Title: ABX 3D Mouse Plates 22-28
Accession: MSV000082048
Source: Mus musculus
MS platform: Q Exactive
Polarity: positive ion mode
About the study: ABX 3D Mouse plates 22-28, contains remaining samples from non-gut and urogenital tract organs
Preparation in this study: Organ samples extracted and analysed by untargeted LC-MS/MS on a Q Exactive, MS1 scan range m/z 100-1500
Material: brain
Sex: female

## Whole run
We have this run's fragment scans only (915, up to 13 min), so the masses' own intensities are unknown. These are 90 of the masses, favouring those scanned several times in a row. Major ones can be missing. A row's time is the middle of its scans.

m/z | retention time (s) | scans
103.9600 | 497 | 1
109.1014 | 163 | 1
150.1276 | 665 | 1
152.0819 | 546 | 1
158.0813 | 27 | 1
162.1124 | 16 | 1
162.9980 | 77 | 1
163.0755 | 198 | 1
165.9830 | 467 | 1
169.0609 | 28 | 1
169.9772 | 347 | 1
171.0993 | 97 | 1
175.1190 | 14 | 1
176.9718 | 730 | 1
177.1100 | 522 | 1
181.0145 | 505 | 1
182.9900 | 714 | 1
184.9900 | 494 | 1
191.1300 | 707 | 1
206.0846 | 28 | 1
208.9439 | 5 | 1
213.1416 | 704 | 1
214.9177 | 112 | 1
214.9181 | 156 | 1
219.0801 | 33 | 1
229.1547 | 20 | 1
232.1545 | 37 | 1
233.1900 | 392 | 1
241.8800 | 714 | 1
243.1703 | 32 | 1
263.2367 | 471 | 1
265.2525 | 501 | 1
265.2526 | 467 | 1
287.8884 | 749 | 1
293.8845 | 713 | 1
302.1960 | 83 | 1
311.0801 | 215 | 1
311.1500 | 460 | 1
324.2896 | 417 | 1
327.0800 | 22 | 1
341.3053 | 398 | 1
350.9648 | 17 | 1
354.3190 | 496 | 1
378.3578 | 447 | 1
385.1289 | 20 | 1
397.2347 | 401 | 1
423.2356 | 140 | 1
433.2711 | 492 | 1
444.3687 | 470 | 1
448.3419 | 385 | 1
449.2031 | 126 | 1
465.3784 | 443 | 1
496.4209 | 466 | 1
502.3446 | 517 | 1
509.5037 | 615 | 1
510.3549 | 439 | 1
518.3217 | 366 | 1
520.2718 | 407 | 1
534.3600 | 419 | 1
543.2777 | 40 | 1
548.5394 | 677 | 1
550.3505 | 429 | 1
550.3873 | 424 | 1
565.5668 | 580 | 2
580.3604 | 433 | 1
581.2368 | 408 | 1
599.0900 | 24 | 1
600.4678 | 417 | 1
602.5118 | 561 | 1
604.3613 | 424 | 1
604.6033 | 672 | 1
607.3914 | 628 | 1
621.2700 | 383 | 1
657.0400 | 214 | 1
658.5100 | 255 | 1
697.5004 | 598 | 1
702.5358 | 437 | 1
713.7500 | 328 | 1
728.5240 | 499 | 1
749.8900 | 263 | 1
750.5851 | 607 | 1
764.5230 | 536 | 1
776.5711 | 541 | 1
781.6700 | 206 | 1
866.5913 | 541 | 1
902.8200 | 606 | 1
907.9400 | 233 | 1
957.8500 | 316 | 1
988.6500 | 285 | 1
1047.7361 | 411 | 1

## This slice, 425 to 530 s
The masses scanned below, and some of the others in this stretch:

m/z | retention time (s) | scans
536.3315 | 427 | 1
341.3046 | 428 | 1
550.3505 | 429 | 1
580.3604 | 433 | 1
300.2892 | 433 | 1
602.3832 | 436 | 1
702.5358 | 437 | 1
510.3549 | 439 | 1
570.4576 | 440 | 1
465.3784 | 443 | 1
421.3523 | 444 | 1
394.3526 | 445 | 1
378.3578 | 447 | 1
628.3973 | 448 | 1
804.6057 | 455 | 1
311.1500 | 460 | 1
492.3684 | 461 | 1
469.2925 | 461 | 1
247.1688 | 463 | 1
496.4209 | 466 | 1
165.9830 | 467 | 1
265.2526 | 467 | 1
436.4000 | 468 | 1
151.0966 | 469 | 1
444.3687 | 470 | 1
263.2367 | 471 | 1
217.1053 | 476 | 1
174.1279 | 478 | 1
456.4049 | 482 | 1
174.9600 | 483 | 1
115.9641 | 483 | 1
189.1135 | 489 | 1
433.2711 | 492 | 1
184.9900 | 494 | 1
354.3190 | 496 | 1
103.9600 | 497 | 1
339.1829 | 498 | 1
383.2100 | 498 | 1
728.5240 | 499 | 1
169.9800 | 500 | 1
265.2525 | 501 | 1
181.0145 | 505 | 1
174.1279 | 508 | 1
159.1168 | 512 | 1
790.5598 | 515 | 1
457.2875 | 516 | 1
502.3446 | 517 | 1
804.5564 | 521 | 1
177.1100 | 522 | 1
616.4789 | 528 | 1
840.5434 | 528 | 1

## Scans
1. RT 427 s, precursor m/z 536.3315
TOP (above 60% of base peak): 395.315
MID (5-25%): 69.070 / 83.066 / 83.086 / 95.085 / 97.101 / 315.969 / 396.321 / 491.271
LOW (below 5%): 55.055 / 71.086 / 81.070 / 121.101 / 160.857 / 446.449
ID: The ion is C26H51NO8P+. Estimated probability 0.98.
Peak formulas, by exact mass:
55.055 C4H7+
69.070 C5H9+
71.086 C5H11+
81.070 C6H9+
83.086 C6H11+
95.085 C7H11+
97.101 C7H13+
121.101 C9H13+
395.315 C24H43O4+ (loss of C2H8NO4P)

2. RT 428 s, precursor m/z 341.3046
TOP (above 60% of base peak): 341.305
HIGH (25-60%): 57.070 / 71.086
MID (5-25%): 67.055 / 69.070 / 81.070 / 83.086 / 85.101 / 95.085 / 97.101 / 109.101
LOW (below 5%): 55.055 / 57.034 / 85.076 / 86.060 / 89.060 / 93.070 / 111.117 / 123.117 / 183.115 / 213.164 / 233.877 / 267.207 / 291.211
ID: The ion is C21H41O3+. Estimated probability 1.00.
Peak formulas, by exact mass:
55.055 C4H7+
57.034 C3H5O+
57.070 C4H9+
67.055 C5H7+
69.070 C5H9+
71.086 C5H11+
81.070 C6H9+
83.086 C6H11+
85.101 C6H13+
93.070 C7H9+
95.085 C7H11+
97.101 C7H13+
109.101 C8H13+
111.117 C8H15+
123.117 C9H15+
341.305 C21H41O3+ precursor

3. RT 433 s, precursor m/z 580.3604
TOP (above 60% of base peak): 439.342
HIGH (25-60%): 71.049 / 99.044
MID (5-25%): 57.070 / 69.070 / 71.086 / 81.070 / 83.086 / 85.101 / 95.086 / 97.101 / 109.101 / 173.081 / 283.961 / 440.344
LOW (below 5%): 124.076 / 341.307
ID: The ion is C28H55NO9P+. Estimated probability 1.00.
Peak formulas, by exact mass:
57.070 C4H9+
69.070 C5H9+
71.049 C4H7O+
71.086 C5H11+
81.070 C6H9+
83.086 C6H11+
85.101 C6H13+
95.086 C7H11+
97.101 C7H13+
99.044 C5H7O2+
109.101 C8H13+
173.081 C8H13O4+
439.342 C26H47O5+ (loss of C2H8NO4P)

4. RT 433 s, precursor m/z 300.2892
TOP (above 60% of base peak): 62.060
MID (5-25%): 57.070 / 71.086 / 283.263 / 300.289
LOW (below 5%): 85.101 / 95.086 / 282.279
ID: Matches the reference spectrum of Palmitoylethanolamide. Formula C18H37NO2, ion [M+H]+, structure C(CCCCCCCCCCC)CCCC(=O)NCCO. In shorthand, NAE 16:0. Chain isomers are possible.
Peak formulas, by exact mass:
57.070 C4H9+
62.060 C2H8NO+
71.086 C5H11+
85.101 C6H13+
95.086 C7H11+
282.279 C18H36NO+ (loss of H2O)
283.263 C18H35O2+ (loss of NH3)
300.289 C18H38NO2+ precursor

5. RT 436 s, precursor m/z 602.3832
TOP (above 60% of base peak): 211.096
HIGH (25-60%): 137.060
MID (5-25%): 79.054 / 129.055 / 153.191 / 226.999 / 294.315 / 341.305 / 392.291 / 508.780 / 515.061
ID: Probably PE 26:3, C31H56NO8P, as [M+H]+. Estimated probability 0.86.
Peak formulas, by exact mass:
79.054 C6H7+
129.055 C6H9O3+
137.060 C8H9O2+
211.096 C11H15O4+
294.315 C20H40N+
341.305 C21H41O3+
392.291 C20H43NO4P+

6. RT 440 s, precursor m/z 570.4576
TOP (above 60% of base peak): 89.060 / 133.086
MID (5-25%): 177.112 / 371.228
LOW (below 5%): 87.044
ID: Likely formula C29H60O9 ([M+NH4]+, ion C29H64NO9+). Estimated probability 0.96.
Structure candidates for C29H60O9 [M+NH4]+, most likely first:
CCCCCCCCCCCC(C)OCCOCCOCCOCCOCCOCCOCCOCCO (0.26)
CCCCCCCCCCCCCOCCOCCOCCOCCOCCOCCOCCOCCO (0.14)
CCCCCCCCCCC(CC)OCCOCCOCCOCCOCCOCCOCCOCCO (in silico) (0.04)
CCCCCCC(CCCCCC)OCCOCCOCCOCCOCCOCCOCCOCCO (in silico) (0.03)
not listed (0.53)
Peak formulas, by exact mass:
89.060 C4H9O2+
133.086 C6H13O3+
177.112 C8H17O4+
371.228 C16H35O9+ (loss of C13H29N)

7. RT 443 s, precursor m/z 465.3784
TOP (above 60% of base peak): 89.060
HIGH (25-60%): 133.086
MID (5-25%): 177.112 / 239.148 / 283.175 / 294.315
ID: Likely formula C25H52O7 ([M+H]+, ion C25H53O7+). Estimated probability 0.98.
Structure candidates for C25H52O7 [M+H]+, most likely first:
CCCCCCCCCCCCCOCCOCCOCCOCCOCCOCCO (0.18)
CCCCCCCCCCCC(C)OCCOCCOCCOCCOCCOCCO (in silico) (0.09)
not listed (0.73)
Peak formulas, by exact mass:
239.148 C10H23O6+
283.175 C12H27O7+ (loss of C13H26)

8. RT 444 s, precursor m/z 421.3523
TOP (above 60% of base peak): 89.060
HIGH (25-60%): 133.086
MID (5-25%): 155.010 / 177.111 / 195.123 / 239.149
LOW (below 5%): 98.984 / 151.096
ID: Likely formula C23H48O6 ([M+H]+, ion C23H49O6+). Estimated probability 0.93.
Structure candidates for C23H48O6 [M+H]+, most likely first:
2-[2-[2-[2-(2-tridecoxyethoxy)ethoxy]ethoxy]ethoxy]ethanol, CCCCCCCCCCCCCOCCOCCOCCOCCOCCO (0.12)
CCCCCCCCCCCC(C)OCCOCCOCCOCCOCCO (in silico) (0.03)
not listed (0.85)
Peak formulas, by exact mass:
151.096 C6H15O4+
195.123 C8H19O5+
239.149 C10H23O6+ (loss of C13H26)

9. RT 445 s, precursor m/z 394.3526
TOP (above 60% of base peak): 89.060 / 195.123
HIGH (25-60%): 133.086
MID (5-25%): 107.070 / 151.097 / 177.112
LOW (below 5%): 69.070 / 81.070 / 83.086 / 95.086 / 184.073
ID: Likely formula C21H44O5 ([M+NH4]+, ion C21H48NO5+). Estimated probability 0.98.
Structure candidates for C21H44O5 [M+NH4]+, most likely first:
2-[2-[2-(2-tridecoxyethoxy)ethoxy]ethoxy]ethanol, CCCCCCCCCCCCCOCCOCCOCCOCCO (0.13)
2-[2-[2-(2-tridecan-7-yloxyethoxy)ethoxy]ethoxy]ethanol, CCCCCCC(CCCCCC)OCCOCCOCCOCCO (0.06)
CCCCCCCCCCCC(C)OCCOCCOCCOCCO (in silico) (0.04)
not listed (0.77)
Peak formulas, by exact mass:
69.070 C5H9+
107.070 C4H11O3+
151.097 C6H15O4+
195.123 C8H19O5+ (loss of C13H29N)

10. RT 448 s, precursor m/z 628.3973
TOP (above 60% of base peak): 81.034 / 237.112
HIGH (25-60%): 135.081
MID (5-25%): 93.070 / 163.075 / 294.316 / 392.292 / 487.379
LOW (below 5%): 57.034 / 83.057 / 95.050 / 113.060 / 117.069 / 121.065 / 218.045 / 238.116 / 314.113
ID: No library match. Formula: undetermined. Low-mass fragments fit 135.081 C9H11O+, 93.070 C7H9+, 81.034 C5H5O+.

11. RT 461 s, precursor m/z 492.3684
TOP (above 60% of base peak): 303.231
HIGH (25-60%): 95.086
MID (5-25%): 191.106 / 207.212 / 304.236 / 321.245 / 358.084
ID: Best ion formula, uncertain: C29H50NO5+. Estimated probability 0.77.
Peak formulas, by exact mass:
95.086 C7H11+
207.212 C15H27+
303.231 C20H31O2+ (loss of C9H19NO3)

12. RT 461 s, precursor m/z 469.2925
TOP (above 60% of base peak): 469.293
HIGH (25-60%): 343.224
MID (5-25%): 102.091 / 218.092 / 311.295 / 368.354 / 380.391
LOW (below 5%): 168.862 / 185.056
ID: Best ion formula, uncertain: C27H42NaO5+. A better scan would help confirm this. Estimated probability 0.77.
Peak formulas, by exact mass:
218.092 C11H15NaO3+•
311.295 C20H39O2+ (loss of C7H3NaO3)
343.224 C20H32NaO3+ (loss of C7H10O2)
469.293 C27H42NaO5+ precursor

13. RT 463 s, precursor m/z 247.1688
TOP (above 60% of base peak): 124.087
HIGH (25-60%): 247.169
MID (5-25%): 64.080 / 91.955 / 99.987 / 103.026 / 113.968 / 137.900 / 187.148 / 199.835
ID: Best ion formula, uncertain: C16H23O2+. A better scan would help confirm this.

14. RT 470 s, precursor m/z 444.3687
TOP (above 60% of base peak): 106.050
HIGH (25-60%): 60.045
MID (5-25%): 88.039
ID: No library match. Formula candidates: C25H50NO5+, score 0.86. Under C25H50NO5+: assigned ions: 106.050 C3H8NO3+, 88.039 C3H6NO2+, 60.045 C2H6NO+.

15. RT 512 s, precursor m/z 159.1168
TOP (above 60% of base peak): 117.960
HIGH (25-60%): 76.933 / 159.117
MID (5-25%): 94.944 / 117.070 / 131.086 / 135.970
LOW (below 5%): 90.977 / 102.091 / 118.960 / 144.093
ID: The ion is C12H15+. Another ion of the same compound would help confirm this. Much of the strong signal is not assigned to this ion.

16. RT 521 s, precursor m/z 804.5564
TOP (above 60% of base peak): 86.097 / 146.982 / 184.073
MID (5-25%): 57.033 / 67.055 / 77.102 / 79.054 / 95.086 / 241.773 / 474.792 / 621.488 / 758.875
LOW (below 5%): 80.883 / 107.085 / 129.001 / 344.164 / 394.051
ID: Best ion formula, uncertain: C44H80NNaO8P+. Estimated probability 0.88.
Peak formulas, by exact mass:
57.033 C3H5O+
67.055 C5H7+
79.054 C6H7+
86.097 C5H12N+
95.086 C7H11+
107.085 C8H11+
146.982 C2H5NaO4P+
344.164 C23H22NO2+

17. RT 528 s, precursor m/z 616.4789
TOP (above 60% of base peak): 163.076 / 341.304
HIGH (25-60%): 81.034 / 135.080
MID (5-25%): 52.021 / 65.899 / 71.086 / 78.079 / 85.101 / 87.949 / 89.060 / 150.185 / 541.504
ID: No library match. Formula candidates: C34H66NO8+, score 0.75. Under C34H66NO8+: peaks explained: 341.304 C21H41O3+, 163.076 C10H11O2+, 135.080 C9H11O+, 85.101 C6H13+, 81.034 C5H5O+, 71.086 C5H11+.

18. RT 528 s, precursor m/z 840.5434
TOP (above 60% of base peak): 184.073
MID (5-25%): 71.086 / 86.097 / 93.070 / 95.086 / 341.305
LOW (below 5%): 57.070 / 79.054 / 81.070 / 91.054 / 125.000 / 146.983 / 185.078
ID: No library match. Formula: undetermined. Low-mass fragments fit 95.086 C7H11+, 93.070 C7H9+, 86.097 C5H12N+, 71.086 C5H11+.

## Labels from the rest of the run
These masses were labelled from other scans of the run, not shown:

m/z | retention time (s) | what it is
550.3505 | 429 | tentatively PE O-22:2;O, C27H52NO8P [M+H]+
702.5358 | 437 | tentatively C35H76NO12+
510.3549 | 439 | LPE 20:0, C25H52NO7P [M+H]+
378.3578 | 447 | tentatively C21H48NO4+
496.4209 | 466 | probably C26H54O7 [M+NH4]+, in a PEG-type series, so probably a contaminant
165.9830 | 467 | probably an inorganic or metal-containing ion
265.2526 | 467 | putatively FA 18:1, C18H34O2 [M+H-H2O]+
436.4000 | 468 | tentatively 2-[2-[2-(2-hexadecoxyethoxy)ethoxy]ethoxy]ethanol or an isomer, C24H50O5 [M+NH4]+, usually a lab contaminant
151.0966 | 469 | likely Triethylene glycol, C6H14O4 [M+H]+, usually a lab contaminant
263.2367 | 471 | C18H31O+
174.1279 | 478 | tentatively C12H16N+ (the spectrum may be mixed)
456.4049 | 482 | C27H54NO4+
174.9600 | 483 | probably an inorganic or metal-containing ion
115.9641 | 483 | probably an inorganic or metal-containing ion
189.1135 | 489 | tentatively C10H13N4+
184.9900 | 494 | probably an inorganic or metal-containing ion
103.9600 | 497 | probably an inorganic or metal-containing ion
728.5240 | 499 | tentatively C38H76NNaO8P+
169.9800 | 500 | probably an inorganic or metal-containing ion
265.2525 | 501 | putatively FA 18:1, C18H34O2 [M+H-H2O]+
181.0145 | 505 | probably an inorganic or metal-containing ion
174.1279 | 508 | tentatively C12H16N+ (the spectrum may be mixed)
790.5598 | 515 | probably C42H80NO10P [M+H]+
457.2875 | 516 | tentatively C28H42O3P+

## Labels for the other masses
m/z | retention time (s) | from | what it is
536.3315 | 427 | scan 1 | C26H51NO8P+
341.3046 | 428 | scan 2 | C21H41O3+
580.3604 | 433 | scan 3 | C28H55NO9P+
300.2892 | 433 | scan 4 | putatively Palmitoylethanolamide or an isomer, C18H37NO2 [M+H]+
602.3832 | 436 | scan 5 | likely PE 26:3, C31H56NO8P [M+H]+
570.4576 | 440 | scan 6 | probably C29H60O9 [M+NH4]+
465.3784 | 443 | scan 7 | probably C25H52O7 [M+H]+
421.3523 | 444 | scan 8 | probably C23H48O6 [M+H]+
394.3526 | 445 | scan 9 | probably C21H44O5 [M+NH4]+
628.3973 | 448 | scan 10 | not assigned
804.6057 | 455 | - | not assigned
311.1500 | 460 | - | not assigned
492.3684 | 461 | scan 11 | tentatively C29H50NO5+
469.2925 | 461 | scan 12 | tentatively C27H42NaO5+
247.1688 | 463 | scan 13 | tentatively C16H23O2+
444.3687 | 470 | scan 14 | not assigned
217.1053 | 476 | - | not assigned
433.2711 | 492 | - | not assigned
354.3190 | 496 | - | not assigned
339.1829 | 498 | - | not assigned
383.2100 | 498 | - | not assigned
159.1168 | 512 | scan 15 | probably C12H15+ (the spectrum may be mixed)
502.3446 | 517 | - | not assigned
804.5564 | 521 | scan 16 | tentatively C44H80NNaO8P+
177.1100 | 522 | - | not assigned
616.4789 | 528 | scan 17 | not assigned
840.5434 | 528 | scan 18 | not assigned